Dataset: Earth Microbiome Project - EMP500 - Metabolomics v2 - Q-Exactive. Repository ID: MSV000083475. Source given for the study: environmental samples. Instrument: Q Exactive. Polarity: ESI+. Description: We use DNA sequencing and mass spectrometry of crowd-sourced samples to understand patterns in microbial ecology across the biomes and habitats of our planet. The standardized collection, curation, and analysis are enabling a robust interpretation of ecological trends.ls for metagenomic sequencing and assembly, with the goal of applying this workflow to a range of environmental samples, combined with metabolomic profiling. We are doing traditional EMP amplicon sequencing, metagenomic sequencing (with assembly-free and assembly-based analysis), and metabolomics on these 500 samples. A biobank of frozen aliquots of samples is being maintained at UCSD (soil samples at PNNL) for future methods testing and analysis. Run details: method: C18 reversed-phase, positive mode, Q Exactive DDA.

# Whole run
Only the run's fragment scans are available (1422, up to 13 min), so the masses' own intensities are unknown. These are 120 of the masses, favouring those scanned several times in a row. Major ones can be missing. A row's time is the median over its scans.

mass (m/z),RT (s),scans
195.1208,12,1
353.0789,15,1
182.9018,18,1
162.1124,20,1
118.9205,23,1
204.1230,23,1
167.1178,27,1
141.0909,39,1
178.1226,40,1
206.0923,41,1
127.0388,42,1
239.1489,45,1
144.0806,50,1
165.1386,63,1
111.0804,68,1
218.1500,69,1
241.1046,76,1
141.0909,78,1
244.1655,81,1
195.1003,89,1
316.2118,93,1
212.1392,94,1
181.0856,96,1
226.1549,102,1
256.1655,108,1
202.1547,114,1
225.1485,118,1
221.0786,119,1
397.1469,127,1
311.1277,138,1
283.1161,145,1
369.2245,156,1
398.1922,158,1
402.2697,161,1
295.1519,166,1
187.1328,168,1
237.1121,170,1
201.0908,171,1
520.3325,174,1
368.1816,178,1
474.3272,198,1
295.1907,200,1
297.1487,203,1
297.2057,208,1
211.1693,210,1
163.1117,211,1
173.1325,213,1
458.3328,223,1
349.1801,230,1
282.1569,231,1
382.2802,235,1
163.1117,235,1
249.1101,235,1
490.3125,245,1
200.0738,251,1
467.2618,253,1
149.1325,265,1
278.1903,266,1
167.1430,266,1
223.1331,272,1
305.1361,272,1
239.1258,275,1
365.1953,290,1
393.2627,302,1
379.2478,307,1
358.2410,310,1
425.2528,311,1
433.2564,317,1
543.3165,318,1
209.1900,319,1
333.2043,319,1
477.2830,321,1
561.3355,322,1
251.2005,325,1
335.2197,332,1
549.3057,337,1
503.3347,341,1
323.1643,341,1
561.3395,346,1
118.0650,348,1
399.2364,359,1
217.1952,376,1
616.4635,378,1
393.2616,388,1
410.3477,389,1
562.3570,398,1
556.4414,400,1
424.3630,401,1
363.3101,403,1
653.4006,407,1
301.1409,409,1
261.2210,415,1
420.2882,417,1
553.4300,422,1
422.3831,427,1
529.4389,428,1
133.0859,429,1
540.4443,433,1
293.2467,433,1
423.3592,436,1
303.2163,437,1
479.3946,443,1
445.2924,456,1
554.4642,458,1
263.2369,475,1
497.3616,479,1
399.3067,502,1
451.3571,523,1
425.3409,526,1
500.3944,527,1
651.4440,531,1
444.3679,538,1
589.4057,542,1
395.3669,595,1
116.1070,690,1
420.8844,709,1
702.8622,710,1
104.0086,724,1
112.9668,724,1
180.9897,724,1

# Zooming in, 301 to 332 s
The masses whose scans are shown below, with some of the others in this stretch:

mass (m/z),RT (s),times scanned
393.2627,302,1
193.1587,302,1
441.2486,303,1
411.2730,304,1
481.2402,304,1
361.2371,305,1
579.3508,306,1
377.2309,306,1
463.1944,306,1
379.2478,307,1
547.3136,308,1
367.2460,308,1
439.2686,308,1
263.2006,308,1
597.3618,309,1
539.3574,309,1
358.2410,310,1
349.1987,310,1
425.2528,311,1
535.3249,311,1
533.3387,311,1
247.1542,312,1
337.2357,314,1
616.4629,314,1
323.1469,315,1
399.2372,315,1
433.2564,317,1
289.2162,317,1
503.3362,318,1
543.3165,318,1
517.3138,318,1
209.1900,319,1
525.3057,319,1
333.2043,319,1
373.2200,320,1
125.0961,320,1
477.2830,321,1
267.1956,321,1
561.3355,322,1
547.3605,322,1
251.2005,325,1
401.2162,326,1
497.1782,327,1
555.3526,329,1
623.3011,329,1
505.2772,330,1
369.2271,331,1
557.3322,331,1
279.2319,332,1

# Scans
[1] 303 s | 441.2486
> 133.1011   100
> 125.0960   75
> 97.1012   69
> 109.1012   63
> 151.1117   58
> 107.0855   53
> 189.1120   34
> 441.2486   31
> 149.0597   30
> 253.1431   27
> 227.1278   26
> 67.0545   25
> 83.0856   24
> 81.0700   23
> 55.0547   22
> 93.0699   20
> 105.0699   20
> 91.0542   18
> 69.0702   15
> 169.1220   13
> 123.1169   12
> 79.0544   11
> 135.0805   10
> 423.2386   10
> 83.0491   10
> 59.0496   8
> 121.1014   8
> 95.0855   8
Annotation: Best ion formula, uncertain: C23H37O8+. May be an in-source fragment. Estimated probability 0.72.
Annotated peaks: 55.0547 C4H7+; 59.0496 C3H7O+; 67.0545 C5H7+; 69.0702 C5H9+; 79.0544 C6H7+; 81.0700 C6H9+; 83.0491 C5H7O+; 83.0856 C6H11+; 91.0542 C7H7+; 93.0699 C7H9+; 95.0855 C7H11+; 97.1012 C7H13+; 105.0699 C8H9+; 107.0855 C8H11+; 109.1012 C8H13+; 121.1014 C9H13+; 123.1169 C9H15+; 125.0960 C8H13O+; 133.1011 C10H13+; 135.0805 C9H11O+; 149.0597 C9H9O2+; 151.1117 C10H15O+; 169.1220 C10H17O2+; 189.1120 C9H17O4+; 227.1278 C12H19O4+; 253.1431 C14H21O4+; 423.2386 C23H35O7+; 441.2486 precursor

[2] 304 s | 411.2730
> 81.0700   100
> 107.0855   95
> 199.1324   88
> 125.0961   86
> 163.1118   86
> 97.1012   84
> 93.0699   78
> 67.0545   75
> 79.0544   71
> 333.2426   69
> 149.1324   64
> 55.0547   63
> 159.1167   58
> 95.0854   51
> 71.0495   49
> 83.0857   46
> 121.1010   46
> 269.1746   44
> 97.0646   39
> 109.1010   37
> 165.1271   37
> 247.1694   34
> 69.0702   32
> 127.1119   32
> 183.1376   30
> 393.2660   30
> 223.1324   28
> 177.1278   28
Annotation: Formula candidates: C23H39O6+ 0.87. If C23H39O6+: fragment formulas: 333.2426 C21H33O3+, 269.1746 C15H25O4+, 247.1694 C16H23O2+, 223.1324 C13H19O3+, 199.1324 C11H19O3+, 183.1376 C11H19O2+, 177.1278 C12H17O+, 165.1271 C11H17O+, 163.1118 C11H15O+, 159.1167 C12H15+, 149.1324 C11H17+, 127.1119 C8H15O+, 125.0961 C8H13O+, 121.1010 C9H13+, 109.1010 C8H13+, 107.0855 C8H11+, 97.1012 C7H13+, 97.0646 C6H9O+, 95.0854 C7H11+, 93.0699 C7H9+, 83.0857 C6H11+, 81.0700 C6H9+, 79.0544 C6H7+, 71.0495 C4H7O+, 69.0702 C5H9+, 67.0545 C5H7+, 55.0547 C4H7+. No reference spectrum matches. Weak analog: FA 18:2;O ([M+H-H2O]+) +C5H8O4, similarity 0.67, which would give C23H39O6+.

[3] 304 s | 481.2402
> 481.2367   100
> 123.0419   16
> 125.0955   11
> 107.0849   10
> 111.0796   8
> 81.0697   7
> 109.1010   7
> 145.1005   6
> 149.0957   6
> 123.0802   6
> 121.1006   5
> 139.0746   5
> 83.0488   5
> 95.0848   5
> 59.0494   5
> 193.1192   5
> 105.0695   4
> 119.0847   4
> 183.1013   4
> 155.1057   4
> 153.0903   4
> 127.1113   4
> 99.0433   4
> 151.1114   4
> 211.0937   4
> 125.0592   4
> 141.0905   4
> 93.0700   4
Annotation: Low-mass fragments fit 151.1114 C10H15O+, 149.0957 C10H13O+, 141.0905 C8H13O2+, 127.1113 C8H15O+, 125.0592 C7H9O2+, 123.0802 C8H11O+, 109.1010 C8H13+, 105.0695 C8H9+, 93.0700 C7H9+, 83.0488 C5H7O+, 81.0697 C6H9+, 59.0494 C3H7O+. Formula: undetermined. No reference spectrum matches.

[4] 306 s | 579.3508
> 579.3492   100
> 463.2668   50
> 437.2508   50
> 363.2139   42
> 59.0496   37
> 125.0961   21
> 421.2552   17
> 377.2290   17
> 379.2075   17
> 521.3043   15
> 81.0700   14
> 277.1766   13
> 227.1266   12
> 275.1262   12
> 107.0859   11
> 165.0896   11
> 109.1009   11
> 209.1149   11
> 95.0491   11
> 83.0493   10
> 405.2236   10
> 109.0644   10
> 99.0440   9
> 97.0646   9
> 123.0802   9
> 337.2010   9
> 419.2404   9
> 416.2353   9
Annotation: Low-mass fragments fit 125.0961 C8H13O+, 123.0802 C8H11O+, 109.1009 C8H13+, 109.0644 C7H9O+, 107.0859 C8H11+, 99.0440 C5H7O2+, 97.0646 C6H9O+, 95.0491 C6H7O+, 83.0493 C5H7O+, 81.0700 C6H9+, 59.0496 C3H7O+. Formula: undetermined. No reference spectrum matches.

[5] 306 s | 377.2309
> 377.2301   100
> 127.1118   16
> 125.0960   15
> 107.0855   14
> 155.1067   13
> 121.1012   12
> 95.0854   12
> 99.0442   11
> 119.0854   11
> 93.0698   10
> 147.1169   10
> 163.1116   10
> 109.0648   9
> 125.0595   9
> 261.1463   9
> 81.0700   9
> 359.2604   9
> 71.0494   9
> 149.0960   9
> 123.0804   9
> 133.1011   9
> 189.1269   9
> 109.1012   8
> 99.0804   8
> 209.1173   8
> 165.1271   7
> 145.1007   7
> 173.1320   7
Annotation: Best ion formula, uncertain: C22H33O5+. Estimated probability 0.84.
Annotated peaks: 71.0494 C4H7O+; 81.0700 C6H9+; 93.0698 C7H9+; 95.0854 C7H11+; 99.0442 C5H7O2+; 99.0804 C6H11O+; 107.0855 C8H11+; 109.0648 C7H9O+; 109.1012 C8H13+; 119.0854 C9H11+; 121.1012 C9H13+; 123.0804 C8H11O+; 125.0595 C7H9O2+; 125.0960 C8H13O+; 127.1118 C8H15O+; 133.1011 C10H13+; 145.1007 C11H13+; 147.1169 C11H15+; 149.0960 C10H13O+; 155.1067 C9H15O2+; 163.1116 C11H15O+; 165.1271 C11H17O+; 173.1320 C13H17+; 189.1269 C13H17O+; 209.1173 C12H17O3+; 377.2301 precursor

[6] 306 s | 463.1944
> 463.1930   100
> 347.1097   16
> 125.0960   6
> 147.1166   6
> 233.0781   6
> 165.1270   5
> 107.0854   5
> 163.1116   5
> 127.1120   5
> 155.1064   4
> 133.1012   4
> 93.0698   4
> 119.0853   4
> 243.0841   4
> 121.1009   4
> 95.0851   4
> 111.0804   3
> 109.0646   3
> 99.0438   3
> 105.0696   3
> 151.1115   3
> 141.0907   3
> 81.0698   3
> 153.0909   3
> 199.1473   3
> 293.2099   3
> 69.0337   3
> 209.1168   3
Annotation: Low-mass fragments fit 165.1270 C11H17O+, 163.1116 C11H15O+, 155.1064 C9H15O2+, 153.0909 C9H13O2+, 151.1115 C10H15O+, 147.1166 C11H15+, 141.0907 C8H13O2+, 133.1012 C10H13+, 127.1120 C8H15O+, 125.0960 C8H13O+, 121.1009 C9H13+, 119.0853 C9H11+, 111.0804 C7H11O+, 109.0646 C7H9O+, 107.0854 C8H11+, 105.0696 C8H9+, 99.0438 C5H7O2+, 95.0851 C7H11+, 93.0698 C7H9+, 81.0698 C6H9+, 69.0337 C4H5O+. Formula candidates: C22H32NaO9+ 0.13. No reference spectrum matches.

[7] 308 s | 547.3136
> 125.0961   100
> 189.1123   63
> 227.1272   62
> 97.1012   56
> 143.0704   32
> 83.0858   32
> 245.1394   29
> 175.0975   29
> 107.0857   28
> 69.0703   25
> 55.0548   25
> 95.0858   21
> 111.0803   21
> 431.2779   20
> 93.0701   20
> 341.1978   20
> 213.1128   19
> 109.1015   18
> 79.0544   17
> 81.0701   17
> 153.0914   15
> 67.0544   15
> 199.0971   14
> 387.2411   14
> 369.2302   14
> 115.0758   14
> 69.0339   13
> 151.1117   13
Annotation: Best ion formula, uncertain: C27H47O11+.
Annotated peaks: 55.0548 C4H7+; 67.0544 C5H7+; 69.0339 C4H5O+; 69.0703 C5H9+; 79.0544 C6H7+; 81.0701 C6H9+; 83.0858 C6H11+; 93.0701 C7H9+; 95.0858 C7H11+; 97.1012 C7H13+; 107.0857 C8H11+; 109.1015 C8H13+; 111.0803 C7H11O+; 115.0758 C6H11O2+; 125.0961 C8H13O+; 143.0704 C7H11O3+; 151.1117 C10H15O+; 153.0914 C9H13O2+; 189.1123 C9H17O4+; 199.0971 C10H15O4+; 213.1128 C11H17O4+; 227.1272 C12H19O4+; 431.2779 C26H39O5+

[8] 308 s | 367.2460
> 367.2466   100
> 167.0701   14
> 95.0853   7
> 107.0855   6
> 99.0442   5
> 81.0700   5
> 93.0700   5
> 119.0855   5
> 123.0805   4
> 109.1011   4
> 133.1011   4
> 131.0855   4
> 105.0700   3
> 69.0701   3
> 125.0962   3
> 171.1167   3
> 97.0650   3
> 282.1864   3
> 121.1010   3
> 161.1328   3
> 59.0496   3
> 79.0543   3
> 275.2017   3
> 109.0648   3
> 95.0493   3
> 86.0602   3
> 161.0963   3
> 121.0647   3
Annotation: A weak lead: FA 18:1;O3 methyl ester, C19H36O5, [M+Na]+. Another ion of the same compound would help confirm this. Estimated probability 0.57.
Annotated peaks: 59.0496 C3H7O+; 69.0701 C5H9+; 79.0543 C6H7+; 81.0700 C6H9+; 93.0700 C7H9+; 95.0493 C6H7O+; 95.0853 C7H11+; 97.0650 C6H9O+; 99.0442 C5H7O2+; 105.0700 C8H9+; 107.0855 C8H11+; 109.0648 C7H9O+; 109.1011 C8H13+; 119.0855 C9H11+; 121.0647 C8H9O+; 121.1010 C9H13+; 123.0805 C8H11O+; 125.0962 C8H13O+; 131.0855 C10H11+; 133.1011 C10H13+; 161.0963 C11H13O+; 161.1328 C12H17+; 167.0701 C9H11O3+; 171.1167 C13H15+; 367.2466 precursor

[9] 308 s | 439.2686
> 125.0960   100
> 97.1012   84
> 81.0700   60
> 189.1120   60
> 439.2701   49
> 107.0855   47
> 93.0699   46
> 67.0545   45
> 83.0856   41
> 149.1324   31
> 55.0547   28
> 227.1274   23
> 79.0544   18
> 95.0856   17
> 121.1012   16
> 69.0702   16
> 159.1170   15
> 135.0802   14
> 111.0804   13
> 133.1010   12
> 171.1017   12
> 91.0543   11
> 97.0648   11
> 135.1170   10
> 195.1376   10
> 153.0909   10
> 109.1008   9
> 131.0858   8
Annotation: Best ion formula, uncertain: C24H39O7+. Estimated probability 0.74.
Annotated peaks: 55.0547 C4H7+; 67.0545 C5H7+; 69.0702 C5H9+; 79.0544 C6H7+; 81.0700 C6H9+; 83.0856 C6H11+; 91.0543 C7H7+; 93.0699 C7H9+; 95.0856 C7H11+; 97.0648 C6H9O+; 97.1012 C7H13+; 107.0855 C8H11+; 109.1008 C8H13+; 111.0804 C7H11O+; 121.1012 C9H13+; 125.0960 C8H13O+; 131.0858 C10H11+; 133.1010 C10H13+; 135.0802 C9H11O+; 135.1170 C10H15+; 149.1324 C11H17+; 153.0909 C9H13O2+; 159.1170 C12H15+; 171.1017 C9H15O3+; 189.1120 C9H17O4+; 195.1376 C12H19O2+; 227.1274 C12H19O4+; 439.2701 precursor

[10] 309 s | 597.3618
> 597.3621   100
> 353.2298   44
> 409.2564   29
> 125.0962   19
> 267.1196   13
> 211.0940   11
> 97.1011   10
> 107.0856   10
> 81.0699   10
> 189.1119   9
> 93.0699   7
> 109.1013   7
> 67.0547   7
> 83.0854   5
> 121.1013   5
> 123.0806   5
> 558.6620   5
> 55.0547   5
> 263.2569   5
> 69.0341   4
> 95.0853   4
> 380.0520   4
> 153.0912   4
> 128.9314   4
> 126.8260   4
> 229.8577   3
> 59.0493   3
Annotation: Likely formula C30H54O10 ([M+Na]+, ion C30H54NaO10+). Estimated probability 0.85.
Annotated peaks: 55.0547 C4H7+; 59.0493 C3H7O+; 67.0547 C5H7+; 69.0341 C4H5O+; 81.0699 C6H9+; 83.0854 C6H11+; 93.0699 C7H9+; 95.0853 C7H11+; 97.1011 C7H13+; 107.0856 C8H11+; 109.1013 C8H13+; 121.1013 C9H13+; 123.0806 C8H11O+; 125.0962 C8H13O+; 153.0912 C9H13O2+; 189.1119 C9H17O4+; 211.0940 C9H16NaO4+; 267.1196 C12H20NaO5+; 353.2298 C18H34NaO5+; 409.2564 C21H38NaO6+; 597.3621 precursor

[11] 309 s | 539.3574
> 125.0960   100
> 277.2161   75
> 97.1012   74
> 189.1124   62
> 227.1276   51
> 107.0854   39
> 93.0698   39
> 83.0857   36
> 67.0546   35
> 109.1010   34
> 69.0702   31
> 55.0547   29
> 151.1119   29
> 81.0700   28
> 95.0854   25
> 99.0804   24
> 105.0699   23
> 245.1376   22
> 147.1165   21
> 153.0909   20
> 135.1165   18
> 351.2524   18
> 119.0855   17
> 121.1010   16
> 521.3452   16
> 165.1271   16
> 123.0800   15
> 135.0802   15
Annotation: Best ion formula, uncertain: C30H51O8+. Estimated probability 0.88.
Annotated peaks: 55.0547 C4H7+; 67.0546 C5H7+; 69.0702 C5H9+; 81.0700 C6H9+; 83.0857 C6H11+; 93.0698 C7H9+; 95.0854 C7H11+; 97.1012 C7H13+; 99.0804 C6H11O+; 105.0699 C8H9+; 107.0854 C8H11+; 109.1010 C8H13+; 119.0855 C9H11+; 121.1010 C9H13+; 123.0800 C8H11O+; 125.0960 C8H13O+; 135.0802 C9H11O+; 135.1165 C10H15+; 147.1165 C11H15+; 151.1119 C10H15O+; 153.0909 C9H13O2+; 165.1271 C11H17O+; 189.1124 C9H17O4+; 227.1276 C12H19O4+; 245.1376 C12H21O5+; 277.2161 C18H29O2+; 351.2524 C21H35O4+

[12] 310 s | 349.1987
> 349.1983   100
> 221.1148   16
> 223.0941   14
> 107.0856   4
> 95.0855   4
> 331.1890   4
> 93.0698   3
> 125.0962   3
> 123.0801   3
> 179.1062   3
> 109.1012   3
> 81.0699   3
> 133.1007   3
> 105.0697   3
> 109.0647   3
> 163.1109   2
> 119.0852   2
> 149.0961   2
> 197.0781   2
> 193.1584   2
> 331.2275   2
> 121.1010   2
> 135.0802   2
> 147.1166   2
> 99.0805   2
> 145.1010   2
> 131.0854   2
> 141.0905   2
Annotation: Best ion formula, uncertain: C18H30NaO5+. A better scan would help confirm this. Estimated probability 0.76.
Annotated peaks: 81.0699 C6H9+; 93.0698 C7H9+; 95.0855 C7H11+; 99.0805 C6H11O+; 105.0697 C8H9+; 107.0856 C8H11+; 109.0647 C7H9O+; 109.1012 C8H13+; 119.0852 C9H11+; 121.1010 C9H13+; 123.0801 C8H11O+; 125.0962 C8H13O+; 131.0854 C10H11+; 133.1007 C10H13+; 135.0802 C9H11O+; 141.0905 C8H13O2+; 145.1010 C11H13+; 147.1166 C11H15+; 149.0961 C10H13O+; 163.1109 C11H15O+; 179.1062 C11H15O2+; 193.1584 C13H21O+; 197.0781 C8H14NaO4+; 221.1148 C11H18NaO3+; 223.0941 C10H16NaO4+; 349.1983 precursor

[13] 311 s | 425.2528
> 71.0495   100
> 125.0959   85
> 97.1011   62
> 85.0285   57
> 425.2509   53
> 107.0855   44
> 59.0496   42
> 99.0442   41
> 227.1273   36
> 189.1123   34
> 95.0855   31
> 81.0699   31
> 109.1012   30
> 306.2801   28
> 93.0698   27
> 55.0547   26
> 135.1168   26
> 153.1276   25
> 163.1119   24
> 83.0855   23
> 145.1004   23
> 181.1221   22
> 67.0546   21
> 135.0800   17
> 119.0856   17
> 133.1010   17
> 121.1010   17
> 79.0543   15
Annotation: Best ion formula, uncertain: C23H37O7+. Another ion of the same compound would help confirm this. Estimated probability 0.82.
Annotated peaks: 55.0547 C4H7+; 59.0496 C3H7O+; 67.0546 C5H7+; 71.0495 C4H7O+; 79.0543 C6H7+; 81.0699 C6H9+; 83.0855 C6H11+; 85.0285 C4H5O2+; 93.0698 C7H9+; 95.0855 C7H11+; 97.1011 C7H13+; 99.0442 C5H7O2+; 107.0855 C8H11+; 109.1012 C8H13+; 119.0856 C9H11+; 121.1010 C9H13+; 125.0959 C8H13O+; 133.1010 C10H13+; 135.0800 C9H11O+; 135.1168 C10H15+; 145.1004 C11H13+; 153.1276 C10H17O+; 163.1119 C11H15O+; 181.1221 C11H17O2+; 189.1123 C9H17O4+; 227.1273 C12H19O4+; 425.2509 precursor

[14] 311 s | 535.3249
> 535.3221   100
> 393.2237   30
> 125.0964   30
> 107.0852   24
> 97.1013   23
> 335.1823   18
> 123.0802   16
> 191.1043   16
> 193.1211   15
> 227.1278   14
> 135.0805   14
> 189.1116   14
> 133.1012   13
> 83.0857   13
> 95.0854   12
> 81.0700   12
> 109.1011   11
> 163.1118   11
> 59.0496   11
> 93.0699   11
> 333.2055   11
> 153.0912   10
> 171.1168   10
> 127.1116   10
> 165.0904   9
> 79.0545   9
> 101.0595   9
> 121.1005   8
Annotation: Low-mass fragments fit 171.1168 C13H15+, 163.1118 C11H15O+, 153.0912 C9H13O2+, 135.0805 C9H11O+, 133.1012 C10H13+, 127.1116 C8H15O+, 125.0964 C8H13O+, 123.0802 C8H11O+, 109.1011 C8H13+, 107.0852 C8H11+, 101.0595 C5H9O2+, 97.1013 C7H13+, 95.0854 C7H11+, 93.0699 C7H9+, 83.0857 C6H11+, 81.0700 C6H9+, 79.0545 C6H7+, 59.0496 C3H7O+. Formula: undetermined. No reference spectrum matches.

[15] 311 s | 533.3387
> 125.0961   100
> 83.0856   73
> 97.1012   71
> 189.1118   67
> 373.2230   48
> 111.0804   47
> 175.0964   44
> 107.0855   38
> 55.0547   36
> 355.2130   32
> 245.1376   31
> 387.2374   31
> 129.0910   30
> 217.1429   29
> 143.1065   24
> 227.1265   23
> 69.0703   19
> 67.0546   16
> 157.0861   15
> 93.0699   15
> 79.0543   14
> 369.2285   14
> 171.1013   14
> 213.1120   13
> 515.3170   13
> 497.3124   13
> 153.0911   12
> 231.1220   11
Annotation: Low-mass fragments fit 171.1013 C9H15O3+, 157.0861 C8H13O3+, 153.0911 C9H13O2+, 143.1065 C8H15O2+, 129.0910 C7H13O2+, 125.0961 C8H13O+, 111.0804 C7H11O+, 107.0855 C8H11+, 97.1012 C7H13+, 93.0699 C7H9+, 83.0856 C6H11+, 79.0543 C6H7+, 69.0703 C5H9+, 67.0546 C5H7+, 55.0547 C4H7+. Formula: undetermined. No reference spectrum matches.

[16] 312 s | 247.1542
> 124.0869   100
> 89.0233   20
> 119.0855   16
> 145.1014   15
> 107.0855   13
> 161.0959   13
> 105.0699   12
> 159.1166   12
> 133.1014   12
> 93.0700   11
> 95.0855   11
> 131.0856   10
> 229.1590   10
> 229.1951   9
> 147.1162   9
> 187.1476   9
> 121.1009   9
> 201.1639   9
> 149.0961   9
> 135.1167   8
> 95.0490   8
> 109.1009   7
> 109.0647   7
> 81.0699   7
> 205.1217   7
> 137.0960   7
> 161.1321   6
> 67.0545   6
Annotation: Likely formula C12H22O5 ([M+H]+, ion C12H23O5+). A better scan would help confirm this. Estimated probability 0.83.
Structure candidates for C12H22O5 [M+H]+, most likely first: dibutyl (s)-malate, CCCCOC(=O)CC(O)C(=O)OCCCC (0.21); none of these (0.79)
Annotated peaks: 67.0545 C5H7+; 81.0699 C6H9+; 89.0233 C3H5O3+; 93.0700 C7H9+; 95.0490 C6H7O+; 95.0855 C7H11+; 105.0699 C8H9+; 107.0855 C8H11+; 109.0647 C7H9O+; 109.1009 C8H13+; 119.0855 C9H11+; 121.1009 C9H13+; 131.0856 C10H11+; 133.1014 C10H13+; 135.1167 C10H15+; 137.0960 C9H13O+; 145.1014 C11H13+; 147.1162 C11H15+; 149.0961 C10H13O+; 161.0959 C11H13O+

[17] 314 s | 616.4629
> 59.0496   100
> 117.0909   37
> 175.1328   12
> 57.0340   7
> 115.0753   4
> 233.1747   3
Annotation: [M+NH4]+ of C30H62O11, probably PPG (10), CC(O)COC(C)COC(C)COC(C)COC(C)COC(C)COC(C)COC(C)COC(C)COC(C)CO. Estimated probability 0.81. Likely class: Organooxygen compounds.
Structure candidates for C30H62O11 [M+NH4]+, most likely first: PPG (10), CC(O)COC(C)COC(C)COC(C)COC(C)COC(C)COC(C)COC(C)COC(C)COC(C)CO (0.81); CC(O)COC(C)COC(C)COC(C)COC(C)COCC(C)OCC(C)OCC(C)OCC(C)OCC(C)O (0.06); none of these (0.13)
Annotated peaks: 57.0340 C3H5O+; 59.0496 C3H7O+; 115.0753 C6H11O2+; 117.0909 C6H13O2+; 175.1328 C9H19O3+

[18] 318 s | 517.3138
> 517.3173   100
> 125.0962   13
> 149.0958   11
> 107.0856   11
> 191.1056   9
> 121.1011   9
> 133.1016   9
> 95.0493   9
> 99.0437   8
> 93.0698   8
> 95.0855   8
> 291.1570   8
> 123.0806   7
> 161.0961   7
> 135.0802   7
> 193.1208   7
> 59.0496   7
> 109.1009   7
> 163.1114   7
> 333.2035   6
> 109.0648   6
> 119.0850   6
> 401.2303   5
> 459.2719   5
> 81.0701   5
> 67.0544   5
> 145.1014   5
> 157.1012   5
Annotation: Low-mass fragments fit 163.1114 C11H15O+, 157.1012 C12H13+, 149.0958 C10H13O+, 145.1014 C11H13+, 135.0802 C9H11O+, 133.1016 C10H13+, 125.0962 C8H13O+, 123.0806 C8H11O+, 121.1011 C9H13+, 109.1009 C8H13+, 109.0648 C7H9O+, 107.0856 C8H11+, 99.0437 C5H7O2+, 95.0855 C7H11+, 95.0493 C6H7O+, 93.0698 C7H9+, 81.0701 C6H9+, 67.0544 C5H7+, 59.0496 C3H7O+. Formula candidates: C28H46NaO7+ 0.22. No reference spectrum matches. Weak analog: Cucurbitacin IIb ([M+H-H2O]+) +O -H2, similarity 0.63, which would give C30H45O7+.

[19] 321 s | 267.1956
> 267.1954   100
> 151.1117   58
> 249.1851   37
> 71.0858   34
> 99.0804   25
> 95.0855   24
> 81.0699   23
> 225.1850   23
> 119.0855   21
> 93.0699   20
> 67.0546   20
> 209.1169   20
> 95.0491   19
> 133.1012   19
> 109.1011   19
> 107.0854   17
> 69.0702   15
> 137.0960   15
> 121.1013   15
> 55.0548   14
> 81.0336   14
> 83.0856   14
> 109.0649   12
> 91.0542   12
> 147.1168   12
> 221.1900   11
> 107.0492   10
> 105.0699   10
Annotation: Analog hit: FA 18:3;O2 | [M+H-H2O]+ | delta -26.0157 | -C2H2. That gives C16H27O3+. The link is tentative.
Annotated peaks: 55.0548 C4H7+; 67.0546 C5H7+; 69.0702 C5H9+; 71.0858 C5H11+; 81.0336 C5H5O+; 81.0699 C6H9+; 83.0856 C6H11+; 91.0542 C7H7+; 93.0699 C7H9+; 95.0491 C6H7O+; 95.0855 C7H11+; 99.0804 C6H11O+; 105.0699 C8H9+; 107.0492 C7H7O+; 107.0854 C8H11+; 109.0649 C7H9O+; 109.1011 C8H13+; 119.0855 C9H11+; 121.1013 C9H13+; 133.1012 C10H13+; 137.0960 C9H13O+; 147.1168 C11H15+; 151.1117 C10H15O+; 249.1851 C16H25O2+; 267.1954 precursor

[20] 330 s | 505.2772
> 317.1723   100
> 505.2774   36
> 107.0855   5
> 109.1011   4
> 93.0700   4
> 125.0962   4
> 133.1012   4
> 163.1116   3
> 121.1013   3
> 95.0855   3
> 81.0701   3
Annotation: Likely formula C26H42O8 ([M+Na]+, ion C26H42NaO8+). Estimated probability 0.94.
Annotated peaks: 93.0700 C7H9+; 107.0855 C8H11+; 109.1011 C8H13+; 317.1723 C17H26NaO4+; 505.2774 precursor

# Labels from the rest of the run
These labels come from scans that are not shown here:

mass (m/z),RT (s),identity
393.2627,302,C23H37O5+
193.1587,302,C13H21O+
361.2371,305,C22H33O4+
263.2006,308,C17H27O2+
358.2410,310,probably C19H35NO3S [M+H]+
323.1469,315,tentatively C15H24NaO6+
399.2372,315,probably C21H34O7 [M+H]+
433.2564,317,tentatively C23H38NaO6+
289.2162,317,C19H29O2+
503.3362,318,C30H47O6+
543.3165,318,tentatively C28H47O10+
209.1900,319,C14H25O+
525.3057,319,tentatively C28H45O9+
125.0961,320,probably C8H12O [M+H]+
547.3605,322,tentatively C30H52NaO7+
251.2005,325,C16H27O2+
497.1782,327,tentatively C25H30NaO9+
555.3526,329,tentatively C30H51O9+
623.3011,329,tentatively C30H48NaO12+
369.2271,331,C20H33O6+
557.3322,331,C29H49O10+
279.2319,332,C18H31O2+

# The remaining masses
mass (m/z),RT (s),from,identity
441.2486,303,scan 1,tentatively C23H37O8+
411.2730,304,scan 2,unassigned
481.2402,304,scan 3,unassigned
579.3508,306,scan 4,unassigned
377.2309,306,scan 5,tentatively C22H33O5+
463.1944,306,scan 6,unassigned
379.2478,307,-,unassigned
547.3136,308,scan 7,tentatively C27H47O11+
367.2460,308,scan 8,"tentatively FA 18:1;O3 methyl ester, C19H36O5 [M+Na]+"
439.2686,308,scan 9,tentatively C24H39O7+
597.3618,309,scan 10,probably C30H54O10 [M+Na]+
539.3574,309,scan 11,tentatively C30H51O8+
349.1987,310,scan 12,tentatively C18H30NaO5+
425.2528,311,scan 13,tentatively C23H37O7+
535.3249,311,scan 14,unassigned
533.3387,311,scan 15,unassigned
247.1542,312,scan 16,probably C12H22O5 [M+H]+
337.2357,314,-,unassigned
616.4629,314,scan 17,"likely PPG (10), C30H62O11 [M+NH4]+, usually a lab contaminant"
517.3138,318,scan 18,unassigned
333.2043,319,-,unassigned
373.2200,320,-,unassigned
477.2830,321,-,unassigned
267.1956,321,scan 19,C16H27O3+
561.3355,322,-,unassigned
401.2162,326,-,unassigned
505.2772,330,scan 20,probably C26H42O8 [M+Na]+